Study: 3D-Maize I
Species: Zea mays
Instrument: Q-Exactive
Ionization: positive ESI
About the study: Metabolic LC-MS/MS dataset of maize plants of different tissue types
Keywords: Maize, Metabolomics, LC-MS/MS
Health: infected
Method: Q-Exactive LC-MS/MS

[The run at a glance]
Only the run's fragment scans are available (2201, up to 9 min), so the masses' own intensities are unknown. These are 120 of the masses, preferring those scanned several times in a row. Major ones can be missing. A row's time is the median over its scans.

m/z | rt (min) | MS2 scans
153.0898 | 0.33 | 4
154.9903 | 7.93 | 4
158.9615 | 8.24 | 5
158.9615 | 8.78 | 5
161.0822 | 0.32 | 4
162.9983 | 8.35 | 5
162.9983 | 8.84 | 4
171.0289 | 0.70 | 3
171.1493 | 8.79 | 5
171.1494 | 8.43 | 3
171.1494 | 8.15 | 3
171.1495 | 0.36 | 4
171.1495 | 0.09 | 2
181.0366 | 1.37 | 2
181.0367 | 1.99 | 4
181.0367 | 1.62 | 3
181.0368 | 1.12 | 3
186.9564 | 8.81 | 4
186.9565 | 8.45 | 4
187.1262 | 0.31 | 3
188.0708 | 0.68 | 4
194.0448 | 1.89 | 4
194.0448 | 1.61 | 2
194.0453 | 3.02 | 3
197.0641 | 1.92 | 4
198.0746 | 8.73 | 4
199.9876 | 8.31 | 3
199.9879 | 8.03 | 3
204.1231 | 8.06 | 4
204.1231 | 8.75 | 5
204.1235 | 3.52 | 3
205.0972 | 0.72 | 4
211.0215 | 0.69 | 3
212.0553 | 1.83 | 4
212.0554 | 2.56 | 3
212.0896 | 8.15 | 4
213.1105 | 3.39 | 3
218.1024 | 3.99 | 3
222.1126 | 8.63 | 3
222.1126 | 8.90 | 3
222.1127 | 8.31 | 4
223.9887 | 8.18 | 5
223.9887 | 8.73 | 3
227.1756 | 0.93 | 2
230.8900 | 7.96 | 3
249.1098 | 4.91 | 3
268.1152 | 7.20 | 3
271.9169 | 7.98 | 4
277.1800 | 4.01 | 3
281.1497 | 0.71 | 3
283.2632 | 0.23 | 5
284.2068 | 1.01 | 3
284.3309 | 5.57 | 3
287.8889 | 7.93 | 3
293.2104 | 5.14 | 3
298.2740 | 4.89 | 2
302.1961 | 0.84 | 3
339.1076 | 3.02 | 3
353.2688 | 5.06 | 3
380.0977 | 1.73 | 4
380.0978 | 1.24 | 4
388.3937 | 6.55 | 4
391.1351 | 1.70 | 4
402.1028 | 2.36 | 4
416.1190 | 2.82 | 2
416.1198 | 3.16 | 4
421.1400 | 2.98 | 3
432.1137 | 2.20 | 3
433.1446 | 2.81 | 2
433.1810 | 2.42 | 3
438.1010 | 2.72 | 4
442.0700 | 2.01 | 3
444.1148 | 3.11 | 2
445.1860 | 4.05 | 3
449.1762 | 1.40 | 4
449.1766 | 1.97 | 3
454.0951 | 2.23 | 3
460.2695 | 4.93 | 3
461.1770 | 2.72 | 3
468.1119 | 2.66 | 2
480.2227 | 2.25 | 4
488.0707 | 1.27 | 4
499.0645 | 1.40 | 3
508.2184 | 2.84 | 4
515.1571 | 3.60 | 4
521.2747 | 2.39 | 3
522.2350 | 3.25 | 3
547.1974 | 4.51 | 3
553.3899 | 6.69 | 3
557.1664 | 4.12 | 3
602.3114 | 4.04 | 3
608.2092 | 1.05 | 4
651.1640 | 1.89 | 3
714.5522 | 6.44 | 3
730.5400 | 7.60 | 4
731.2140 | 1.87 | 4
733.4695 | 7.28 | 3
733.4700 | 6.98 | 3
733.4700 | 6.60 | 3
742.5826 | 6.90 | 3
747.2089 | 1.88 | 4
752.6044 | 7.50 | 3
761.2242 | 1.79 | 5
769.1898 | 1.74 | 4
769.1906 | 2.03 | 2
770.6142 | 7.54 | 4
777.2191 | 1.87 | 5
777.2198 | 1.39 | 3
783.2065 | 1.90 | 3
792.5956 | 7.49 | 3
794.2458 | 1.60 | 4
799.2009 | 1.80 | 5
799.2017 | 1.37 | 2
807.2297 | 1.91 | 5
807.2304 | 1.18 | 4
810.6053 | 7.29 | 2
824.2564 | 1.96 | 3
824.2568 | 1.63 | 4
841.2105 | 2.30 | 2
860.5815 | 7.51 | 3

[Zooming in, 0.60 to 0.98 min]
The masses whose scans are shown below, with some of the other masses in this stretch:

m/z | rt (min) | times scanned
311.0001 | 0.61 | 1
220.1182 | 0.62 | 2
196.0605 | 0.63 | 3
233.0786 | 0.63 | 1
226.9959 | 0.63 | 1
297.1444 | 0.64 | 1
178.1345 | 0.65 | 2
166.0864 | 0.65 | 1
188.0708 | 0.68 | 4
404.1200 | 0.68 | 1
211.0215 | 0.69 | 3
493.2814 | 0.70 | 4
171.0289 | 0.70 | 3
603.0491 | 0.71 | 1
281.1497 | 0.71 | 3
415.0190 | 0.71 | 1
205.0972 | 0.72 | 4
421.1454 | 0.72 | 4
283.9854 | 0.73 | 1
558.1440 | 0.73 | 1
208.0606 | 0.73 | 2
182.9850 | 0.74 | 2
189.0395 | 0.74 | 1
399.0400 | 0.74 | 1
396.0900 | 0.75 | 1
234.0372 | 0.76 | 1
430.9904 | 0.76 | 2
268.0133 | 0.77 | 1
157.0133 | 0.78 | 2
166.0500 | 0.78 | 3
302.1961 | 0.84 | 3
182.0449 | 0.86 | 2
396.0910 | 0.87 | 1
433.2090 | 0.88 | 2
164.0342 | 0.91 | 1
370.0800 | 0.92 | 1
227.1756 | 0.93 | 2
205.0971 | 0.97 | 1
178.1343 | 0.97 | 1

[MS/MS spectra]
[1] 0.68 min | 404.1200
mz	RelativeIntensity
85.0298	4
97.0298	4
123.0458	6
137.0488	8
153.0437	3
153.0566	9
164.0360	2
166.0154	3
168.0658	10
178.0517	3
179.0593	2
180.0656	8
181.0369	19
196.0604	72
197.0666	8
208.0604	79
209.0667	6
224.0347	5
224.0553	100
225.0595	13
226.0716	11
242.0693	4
C16H22NO11+; most likely C16H21NO11 as [M+H]+. No structure assigned. Estimated probability 0.94.
Ranked candidates for C16H21NO11 [M+H]+: COc1ccc2c(c1OC)OC(OC1OC(CO)C(O)C(O)C1O)C(=O)N2O (46%) | COc1cc2c(cc1OC)N(O)C(=O)C(OC1OC(CO)C(O)C(O)C1O)O2 (in silico) (3%) | not listed (51%)
Assigned peaks: m/z 168.0658 C8H10NO3+ | m/z 180.0656 C9H10NO3+ | m/z 181.0369 C8H7NO4+• | m/z 196.0604 C9H10NO4+ | m/z 208.0604 C10H10NO4+ loss of C6H12O7 | m/z 224.0553 C10H10NO5+ loss of C6H12O6 | m/z 226.0716 C10H12NO5+ loss of C6H10O6

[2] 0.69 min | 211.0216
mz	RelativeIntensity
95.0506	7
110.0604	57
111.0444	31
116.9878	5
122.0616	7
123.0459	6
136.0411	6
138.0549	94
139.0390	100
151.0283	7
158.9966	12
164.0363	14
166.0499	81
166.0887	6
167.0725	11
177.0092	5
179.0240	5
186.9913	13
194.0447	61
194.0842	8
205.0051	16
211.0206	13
Composition C7H8NaO6+; not identified further. Another ion of the same compound would help confirm this. Some main peaks are unassigned, so the spectrum may be mixed.

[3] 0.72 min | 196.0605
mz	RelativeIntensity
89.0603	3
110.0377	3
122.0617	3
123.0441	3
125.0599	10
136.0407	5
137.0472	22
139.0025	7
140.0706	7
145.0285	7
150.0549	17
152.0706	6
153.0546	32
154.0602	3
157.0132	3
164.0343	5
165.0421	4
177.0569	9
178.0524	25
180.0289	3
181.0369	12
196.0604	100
C9H10NO4+; most likely C9H9NO4 as [M+H]+. No structure assigned. Estimated probability 0.90.
Assigned peaks: m/z 123.0441 C7H7O2+ loss of C2H3NO2 | m/z 125.0599 C7H9O2+ loss of C2HNO2 | m/z 137.0472 C7H7NO2+• | m/z 140.0706 C7H10NO2+ loss of C2O2 | m/z 150.0549 C8H8NO2+ loss of CH2O2 | m/z 152.0706 C8H10NO2+ loss of CO2 | m/z 153.0546 C8H9O3+ loss of HNCO | m/z 164.0343 C8H6NO3+ loss of CH4O | m/z 165.0421 C8H7NO3+• | m/z 180.0289 C8H6NO4+ loss of CH4 | m/z 181.0369 C8H7NO4+• | m/z 196.0604 C9H10NO4+ (precursor)

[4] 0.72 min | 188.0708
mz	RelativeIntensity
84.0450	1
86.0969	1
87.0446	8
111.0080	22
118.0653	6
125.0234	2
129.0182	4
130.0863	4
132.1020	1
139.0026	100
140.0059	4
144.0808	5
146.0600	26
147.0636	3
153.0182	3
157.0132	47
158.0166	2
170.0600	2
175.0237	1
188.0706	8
Best ion formula, uncertain: C11H10NO2+. Some main peaks are unassigned, so the spectrum may be mixed.

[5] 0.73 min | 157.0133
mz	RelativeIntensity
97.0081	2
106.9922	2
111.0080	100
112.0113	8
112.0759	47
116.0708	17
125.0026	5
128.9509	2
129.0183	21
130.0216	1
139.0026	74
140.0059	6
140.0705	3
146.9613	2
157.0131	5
Composition C6H5O5+; not identified further. A better scan would help confirm this. Estimated probability 0.98.
Assigned peaks: m/z 111.0080 C5H3O3+ loss of CH2O2 | m/z 129.0183 C5H5O4+ loss of CO | m/z 157.0131 C6H5O5+ (precursor)

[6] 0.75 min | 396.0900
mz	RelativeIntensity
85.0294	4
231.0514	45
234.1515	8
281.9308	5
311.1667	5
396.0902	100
C15H19NNaO10+; most likely C15H19NO10 as [M+Na]+. No structure assigned. A better scan would help confirm this. Estimated probability 0.80.
Ranked candidates for C15H19NO10 [M+Na]+: DIMBOA + O-Hex, COc1ccc2c(c1)OC(OC1OC(CO)C(O)C(O)C1O)C(=O)N2O (13%) | COc1ccc2c(c1)ON(O)C(=O)C2OC1OC(CO)C(O)C(O)C1O (3%) | not listed (84%)
Assigned peaks: m/z 85.0294 C4H5O2+ | m/z 231.0514 C9H11O7+ loss of C6H8NNaO3 | m/z 396.0902 C15H19NNaO10+ (precursor)

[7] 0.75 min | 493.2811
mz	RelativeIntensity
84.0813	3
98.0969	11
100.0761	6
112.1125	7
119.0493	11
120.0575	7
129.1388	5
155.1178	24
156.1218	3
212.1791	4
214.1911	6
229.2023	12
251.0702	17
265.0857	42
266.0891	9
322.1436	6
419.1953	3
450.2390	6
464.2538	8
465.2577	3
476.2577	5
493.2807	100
[M+H]+ of C28H36N4O4; a weak lead is O=C1C2c3cc(ccc3OC2c2ccc(O)cc2)C2CC(O)=NCCCN1CCCCNCCCN2 or something close to it. Estimated probability 0.52.
Ranked candidates for C28H36N4O4 [M+H]+: O=C1C2c3cc(ccc3OC2c2ccc(O)cc2)C2CC(O)=NCCCN1CCCCNCCCN2 (35%) | O=C1CC2NCCCNCCCCN(CCCN1)C(=O)C=Cc1ccc(O)c(c1)Oc1ccc2cc1 (12%) | O=C1CC2NCCCNCCCCN(CCCN1)C(=O)C1c3c(cccc32)OC1c1ccc(O)cc1 (11%) | O=C1CC2NCCCCNCCCN(CCCN1)C(=O)C1c3cc2ccc3OC1c1ccc(O)cc1 (6%) | not listed (36%)
Assigned peaks: m/z 84.0813 C5H10N+ | m/z 98.0969 C6H12N+ | m/z 100.0761 C5H10NO+ | m/z 112.1125 C7H14N+ | m/z 119.0493 C8H7O+ | m/z 120.0575 C8H8O+• | m/z 129.1388 C7H17N2+ | m/z 155.1178 C8H15N2O+ | m/z 214.1911 C11H24N3O+ | m/z 229.2023 C11H25N4O+ | m/z 251.0702 C16H11O3+ | m/z 265.0857 C17H13O3+ | m/z 450.2390 C26H32N3O4+ loss of C2H5N | m/z 464.2538 C27H34N3O4+ loss of CH3N | m/z 476.2577 C28H34N3O4+ loss of NH3 | m/z 493.2807 C28H37N4O4+ (precursor)

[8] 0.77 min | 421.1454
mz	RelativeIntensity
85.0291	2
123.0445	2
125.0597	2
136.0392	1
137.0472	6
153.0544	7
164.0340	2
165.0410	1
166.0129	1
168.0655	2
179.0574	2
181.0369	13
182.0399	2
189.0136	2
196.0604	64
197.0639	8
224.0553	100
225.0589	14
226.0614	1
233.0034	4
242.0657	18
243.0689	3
[M+NH4]+ of C16H21NO11; probably COc1ccc2c(c1OC)OC(OC1OC(CO)C(O)C(O)C1O)C(=O)N2O or a near isomer. Estimated probability 0.72.
Assigned peaks: m/z 153.0544 C8H9O3+ | m/z 181.0369 C8H7NO4+• | m/z 196.0604 C9H10NO4+ | m/z 224.0553 C10H10NO5+ loss of C6H15NO6 | m/z 242.0657 C10H12NO6+ loss of C6H13NO5

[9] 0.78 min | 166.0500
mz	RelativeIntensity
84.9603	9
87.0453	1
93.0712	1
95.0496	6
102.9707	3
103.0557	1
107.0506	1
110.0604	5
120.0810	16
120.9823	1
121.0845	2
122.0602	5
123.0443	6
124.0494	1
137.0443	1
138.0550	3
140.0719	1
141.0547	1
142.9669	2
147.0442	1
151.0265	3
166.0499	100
Composition C8H8NO3+; not identified further. A better scan would help confirm this.

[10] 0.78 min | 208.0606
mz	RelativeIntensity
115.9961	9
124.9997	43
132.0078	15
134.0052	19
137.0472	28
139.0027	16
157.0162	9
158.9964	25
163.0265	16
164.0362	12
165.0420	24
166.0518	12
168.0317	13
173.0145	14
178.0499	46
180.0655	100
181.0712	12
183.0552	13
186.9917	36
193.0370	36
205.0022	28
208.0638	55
Mass differences fit CO to 180.0655, CH2O to 178.0499. No confident formula. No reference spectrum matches.

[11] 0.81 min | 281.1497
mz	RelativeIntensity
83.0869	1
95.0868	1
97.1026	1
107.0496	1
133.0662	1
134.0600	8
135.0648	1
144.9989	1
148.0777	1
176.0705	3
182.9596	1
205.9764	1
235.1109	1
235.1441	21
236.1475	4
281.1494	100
Best ion formula, uncertain: C14H21N2O4+. Estimated probability 0.90.
Ranked candidates for C14H20N2O4 [M+H]+: CCC(C)C(N=Cc1c(CO)cnc(C)c1O)C(=O)O (17%) | Val-Tyr, CC(C)C(N)C(=O)NC(Cc1ccc(O)cc1)C(=O)O (3%) | not listed (80%)
Assigned peaks: m/z 107.0496 C7H7O+ loss of C7H14N2O3 | m/z 134.0600 C8H8NO+ loss of C6H13NO3 | m/z 176.0705 C10H10NO2+ loss of C4H11NO2 | m/z 235.1441 C13H19N2O2+ loss of CH2O2 | m/z 281.1494 C14H21N2O4+ (precursor)

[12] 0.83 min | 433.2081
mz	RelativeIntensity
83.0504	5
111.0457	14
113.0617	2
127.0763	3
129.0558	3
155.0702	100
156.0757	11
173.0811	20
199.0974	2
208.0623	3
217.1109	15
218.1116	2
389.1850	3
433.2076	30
[2M+H]+ of C10H16O5; best candidate, uncertain: Lactone G (AA-DEG), O=C1CCCCC(=O)OCCOCCO1. Another ion of the same compound would help confirm this. Estimated probability 0.65.
Assigned peaks: m/z 83.0504 C5H7O+ | m/z 155.0702 C8H11O3+ | m/z 173.0811 C8H13O4+ | m/z 433.2076 C20H33O10+ (precursor)

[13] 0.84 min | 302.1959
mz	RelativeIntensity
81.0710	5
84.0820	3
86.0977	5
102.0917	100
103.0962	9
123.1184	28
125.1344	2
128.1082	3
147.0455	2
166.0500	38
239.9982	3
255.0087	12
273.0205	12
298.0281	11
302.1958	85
Best ion formula, uncertain: C15H28NO5+. A better scan would help confirm this. Estimated probability 0.83.
Ranked candidates for C15H27NO5 [M+H]+: CC1(C)CC(OC(=O)CCC(=O)O)CC(C)(C)N1CCO (14%) | CCON1C(C)(C)CC(OC(=O)CCC(=O)O)CC1(C)C (7%) | not listed (79%)
Assigned peaks: m/z 81.0710 C6H9+ | m/z 102.0917 C5H12NO+ | m/z 166.0500 C8H8NO3+ | m/z 302.1958 C15H28NO5+ (precursor)

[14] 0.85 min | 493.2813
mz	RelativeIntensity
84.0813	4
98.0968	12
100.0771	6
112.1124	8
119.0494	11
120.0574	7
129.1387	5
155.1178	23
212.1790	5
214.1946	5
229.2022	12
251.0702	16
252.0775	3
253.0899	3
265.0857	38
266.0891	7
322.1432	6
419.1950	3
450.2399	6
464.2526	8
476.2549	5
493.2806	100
[M+H]+ of C28H36N4O4; a weak lead is O=C1C2c3cc(ccc3OC2c2ccc(O)cc2)C2CC(O)=NCCCN1CCCCNCCCN2 or something close to it. Estimated probability 0.52.
Ranked candidates for C28H36N4O4 [M+H]+: O=C1C2c3cc(ccc3OC2c2ccc(O)cc2)C2CC(O)=NCCCN1CCCCNCCCN2 (35%) | O=C1CC2NCCCNCCCCN(CCCN1)C(=O)C=Cc1ccc(O)c(c1)Oc1ccc2cc1 (12%) | O=C1CC2NCCCNCCCCN(CCCN1)C(=O)C1c3c(cccc32)OC1c1ccc(O)cc1 (11%) | O=C1CC2NCCCCNCCCN(CCCN1)C(=O)C1c3cc2ccc3OC1c1ccc(O)cc1 (6%) | not listed (36%)
Assigned peaks: m/z 84.0813 C5H10N+ | m/z 98.0968 C6H12N+ | m/z 112.1124 C7H14N+ | m/z 119.0494 C8H7O+ | m/z 120.0574 C8H8O+• | m/z 129.1387 C7H17N2+ | m/z 155.1178 C8H15N2O+ | m/z 229.2022 C11H25N4O+ | m/z 251.0702 C16H11O3+ | m/z 252.0775 C14H10N3O2+ | m/z 265.0857 C17H13O3+ | m/z 450.2399 C26H32N3O4+ loss of C2H5N | m/z 476.2549 C28H34N3O4+ loss of NH3 | m/z 493.2806 C28H37N4O4+ (precursor)

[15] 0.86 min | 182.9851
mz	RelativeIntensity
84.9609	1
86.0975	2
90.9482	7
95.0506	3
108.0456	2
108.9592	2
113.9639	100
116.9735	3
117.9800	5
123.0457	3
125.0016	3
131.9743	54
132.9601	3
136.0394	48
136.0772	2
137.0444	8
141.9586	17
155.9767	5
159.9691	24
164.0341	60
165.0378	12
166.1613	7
Reads as inorganic or metal-containing ion. A better scan would help confirm this. Estimated probability 0.78.

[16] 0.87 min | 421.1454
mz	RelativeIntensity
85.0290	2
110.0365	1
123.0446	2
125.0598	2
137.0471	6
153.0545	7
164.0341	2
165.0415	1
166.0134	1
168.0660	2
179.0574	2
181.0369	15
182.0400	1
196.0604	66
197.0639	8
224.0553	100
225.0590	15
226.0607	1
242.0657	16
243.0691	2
[M+NH4]+ of C16H21NO11; probably COc1ccc2c(c1OC)OC(OC1OC(CO)C(O)C(O)C1O)C(=O)N2O or a near isomer. Estimated probability 0.72. Likely class: Organooxygen compounds.
Assigned peaks: m/z 153.0545 C8H9O3+ | m/z 181.0369 C8H7NO4+• | m/z 196.0604 C9H10NO4+ | m/z 224.0553 C10H10NO5+ loss of C6H15NO6 | m/z 242.0657 C10H12NO6+ loss of C6H13NO5

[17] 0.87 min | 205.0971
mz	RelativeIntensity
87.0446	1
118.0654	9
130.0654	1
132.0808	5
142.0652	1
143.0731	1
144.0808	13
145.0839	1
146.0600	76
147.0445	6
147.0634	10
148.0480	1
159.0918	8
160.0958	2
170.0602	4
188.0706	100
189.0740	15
C11H12N2O2, seen as [M+H]+. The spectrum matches Tryptophan, c1cccc2[nH]cc(CC(N)C(=O)O)c12 (MSI level 2). Alternative with the same formula: O=C(O)CNCc1c[nH]c2ccccc12.
Assigned peaks: m/z 118.0654 C8H8N+ loss of C3H5NO2 | m/z 130.0654 C9H8N+ loss of C2H5NO2 | m/z 132.0808 C9H10N+ loss of C2H3NO2 | m/z 142.0652 C10H8N+ loss of CH5NO2 | m/z 144.0808 C10H10N+ loss of CH3NO2 | m/z 146.0600 C9H8NO+ loss of C2H5NO | m/z 159.0918 C10H11N2+ loss of CH2O2 | m/z 170.0602 C11H8NO+ loss of H2O + NH3 | m/z 188.0706 C11H10NO2+ loss of NH3

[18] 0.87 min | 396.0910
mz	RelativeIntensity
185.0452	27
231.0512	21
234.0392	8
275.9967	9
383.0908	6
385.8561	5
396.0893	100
C15H19NNaO10+; most likely C15H19NO10 as [M+Na]+. No structure assigned. A better scan would help confirm this. Estimated probability 0.78.
Ranked candidates for C15H19NO10 [M+Na]+: DIMBOA + O-Hex, COc1ccc2c(c1)OC(OC1OC(CO)C(O)C(O)C1O)C(=O)N2O (13%) | COc1ccc2c(c1)ON(O)C(=O)C2OC1OC(CO)C(O)C(O)C1O (3%) | not listed (84%)
Assigned peaks: m/z 185.0452 C8H9O5+ | m/z 231.0512 C9H11O7+ loss of C6H8NNaO3 | m/z 234.0392 C9H9NNaO5+ loss of C6H10O5 | m/z 275.9967 C6H7NNaO10+ loss of C9H12 | m/z 396.0893 C15H19NNaO10+ (precursor)

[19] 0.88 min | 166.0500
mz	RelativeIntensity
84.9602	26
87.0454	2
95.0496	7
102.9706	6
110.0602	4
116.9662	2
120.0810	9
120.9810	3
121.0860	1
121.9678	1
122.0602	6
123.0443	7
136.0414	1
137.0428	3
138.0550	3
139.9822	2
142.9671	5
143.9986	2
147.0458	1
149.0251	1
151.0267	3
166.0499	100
Composition C8H8NO3+; not identified further. A better scan would help confirm this.

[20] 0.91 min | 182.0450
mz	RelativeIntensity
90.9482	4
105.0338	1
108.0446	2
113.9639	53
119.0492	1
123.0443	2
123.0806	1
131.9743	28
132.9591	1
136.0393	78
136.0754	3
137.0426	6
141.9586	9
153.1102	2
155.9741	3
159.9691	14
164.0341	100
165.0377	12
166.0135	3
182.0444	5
Likely DIBOA, O=C1C(O)Oc2ccccc2N1O (C8H7NO4, [M+H]+). Estimated probability 0.76.
Ranked candidates for C8H7NO4 [M+H]+: DIBOA, O=C1C(O)Oc2ccccc2N1O (76%) | O=C1Nc2ccc(O)cc2OC1O (4%) | not listed (20%)
Assigned peaks: m/z 136.0393 C7H6NO2+ loss of CH2O2 | m/z 164.0341 C8H6NO3+ loss of H2O | m/z 182.0444 C8H8NO4+ (precursor)

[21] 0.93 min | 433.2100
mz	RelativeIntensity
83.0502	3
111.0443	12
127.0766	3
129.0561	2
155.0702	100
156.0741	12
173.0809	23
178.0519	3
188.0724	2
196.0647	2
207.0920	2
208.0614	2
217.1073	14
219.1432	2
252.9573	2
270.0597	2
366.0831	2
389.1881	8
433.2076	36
[M+H]+ of C20H32O10; best candidate, uncertain: 1,4,7,14,17,20-hexaoxacyclohexacosane-8,13,21,26-tetrone, O=C1CCCCC(=O)OCCOCCOC(=O)CCCCC(=O)OCCOCCO1. Estimated probability 0.64. Likely class: Carboxylic acids and derivatives.
Ranked candidates for C20H32O10 [M+H]+: 1,4,7,14,17,20-hexaoxacyclohexacosane-8,13,21,26-tetrone, O=C1CCCCC(=O)OCCOCCOC(=O)CCCCC(=O)OCCOCCO1 (64%) | not listed (36%)
Assigned peaks: m/z 111.0443 C6H7O2+ | m/z 155.0702 C8H11O3+ | m/z 173.0809 C8H13O4+ | m/z 217.1073 C10H17O5+ | m/z 433.2076 C20H33O10+ (precursor)

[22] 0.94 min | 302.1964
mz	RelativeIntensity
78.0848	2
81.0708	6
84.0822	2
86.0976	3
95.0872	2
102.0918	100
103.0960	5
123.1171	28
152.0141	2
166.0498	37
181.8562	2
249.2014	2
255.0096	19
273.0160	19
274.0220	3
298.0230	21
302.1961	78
Best ion formula, uncertain: C15H28NO5+. A better scan would help confirm this. Estimated probability 0.83.
Ranked candidates for C15H27NO5 [M+H]+: CC1(C)CC(OC(=O)CCC(=O)O)CC(C)(C)N1CCO (14%) | CCON1C(C)(C)CC(OC(=O)CCC(=O)O)CC1(C)C (7%) | not listed (79%)
Assigned peaks: m/z 81.0708 C6H9+ | m/z 102.0918 C5H12NO+ | m/z 123.1171 C9H15+ loss of C6H13NO5 | m/z 166.0498 C8H8NO3+ | m/z 302.1961 C15H28NO5+ (precursor)

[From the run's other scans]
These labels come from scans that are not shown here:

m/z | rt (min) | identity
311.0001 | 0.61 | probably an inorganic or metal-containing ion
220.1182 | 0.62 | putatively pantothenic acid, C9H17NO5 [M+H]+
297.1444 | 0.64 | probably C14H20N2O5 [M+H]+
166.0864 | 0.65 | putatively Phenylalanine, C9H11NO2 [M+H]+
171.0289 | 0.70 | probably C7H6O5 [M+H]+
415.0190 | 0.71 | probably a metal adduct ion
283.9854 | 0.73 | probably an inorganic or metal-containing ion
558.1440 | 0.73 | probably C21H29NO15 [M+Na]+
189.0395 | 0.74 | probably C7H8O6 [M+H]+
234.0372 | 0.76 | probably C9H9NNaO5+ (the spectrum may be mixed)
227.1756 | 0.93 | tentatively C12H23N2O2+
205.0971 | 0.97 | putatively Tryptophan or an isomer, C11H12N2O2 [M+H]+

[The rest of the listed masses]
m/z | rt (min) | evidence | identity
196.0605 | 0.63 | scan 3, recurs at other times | probably C9H9NO4 [M+H]+ (perhaps background, or a peak's tail)
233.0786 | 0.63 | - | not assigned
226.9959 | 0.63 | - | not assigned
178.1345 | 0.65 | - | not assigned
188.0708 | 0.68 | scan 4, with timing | probably [M+H-NH3]+ of the molecule that gives 205.0972 (putatively Tryptophan or an isomer)
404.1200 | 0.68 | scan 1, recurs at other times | probably C16H21NO11 [M+H]+ (perhaps background, or a peak's tail)
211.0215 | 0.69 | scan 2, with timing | probably [M+Na]+ of the molecule that gives 189.0395 (C7H8O6)
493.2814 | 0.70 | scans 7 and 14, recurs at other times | tentatively O=C1C2c3cc(ccc3OC2c2ccc(O)cc2)C2CC(O)=NCCCN1CCCCNCCCN2 or an isomer, C28H36N4O4 [M+H]+ (perhaps background, or a peak's tail)
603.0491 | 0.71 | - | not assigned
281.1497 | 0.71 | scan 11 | tentatively C14H21N2O4+
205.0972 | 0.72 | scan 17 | putatively Tryptophan or an isomer, C11H12N2O2 [M+H]+
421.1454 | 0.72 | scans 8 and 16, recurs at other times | likely COc1ccc2c(c1OC)OC(OC1OC(CO)C(O)C(O)C1O)C(=O)N2O or an isomer, C16H21NO11 [M+NH4]+ (perhaps background, or a peak's tail)
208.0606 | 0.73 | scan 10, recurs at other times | not assigned (perhaps background, or a peak's tail)
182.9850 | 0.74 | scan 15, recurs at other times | probably an inorganic or metal-containing ion (perhaps background, or a peak's tail)
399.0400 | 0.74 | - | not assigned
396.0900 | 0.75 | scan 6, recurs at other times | probably C15H19NO10 [M+Na]+ (perhaps background, or a peak's tail)
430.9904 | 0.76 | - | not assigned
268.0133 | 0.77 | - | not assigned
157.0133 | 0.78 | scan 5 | probably C6H5O5+
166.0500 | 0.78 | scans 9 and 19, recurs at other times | probably C8H8NO3+ (perhaps background, or a peak's tail)
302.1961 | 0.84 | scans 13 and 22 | tentatively C15H28NO5+
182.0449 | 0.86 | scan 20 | likely DIBOA, C8H7NO4 [M+H]+
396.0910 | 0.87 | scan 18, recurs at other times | probably C15H19NO10 [M+Na]+ (perhaps background, or a peak's tail)
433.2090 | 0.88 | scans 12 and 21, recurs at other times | tentatively Lactone G (AA-DEG), C10H16O5 [2M+H]+, usually a lab contaminant (perhaps background, or a peak's tail)
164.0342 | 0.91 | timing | probably [M+H-H2O]+ of the molecule that gives 182.0449 (likely DIBOA)
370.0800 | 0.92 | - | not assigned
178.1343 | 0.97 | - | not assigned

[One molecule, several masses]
- At 0.72 min, 2 masses probably come from one molecule, putatively Tryptophan or an isomer (C11H12N2O2): 205.0972 [M+H]+ and 188.0708 [M+H-NH3]+.
- At 0.74 min, 2 masses probably come from one molecule, C7H8O6: 189.0395 [M+H]+ and 211.0215 [M+Na]+.
- At 0.86 min, 2 masses probably come from one molecule, likely DIBOA (C8H7NO4): 182.0449 [M+H]+ and 164.0342 [M+H-H2O]+.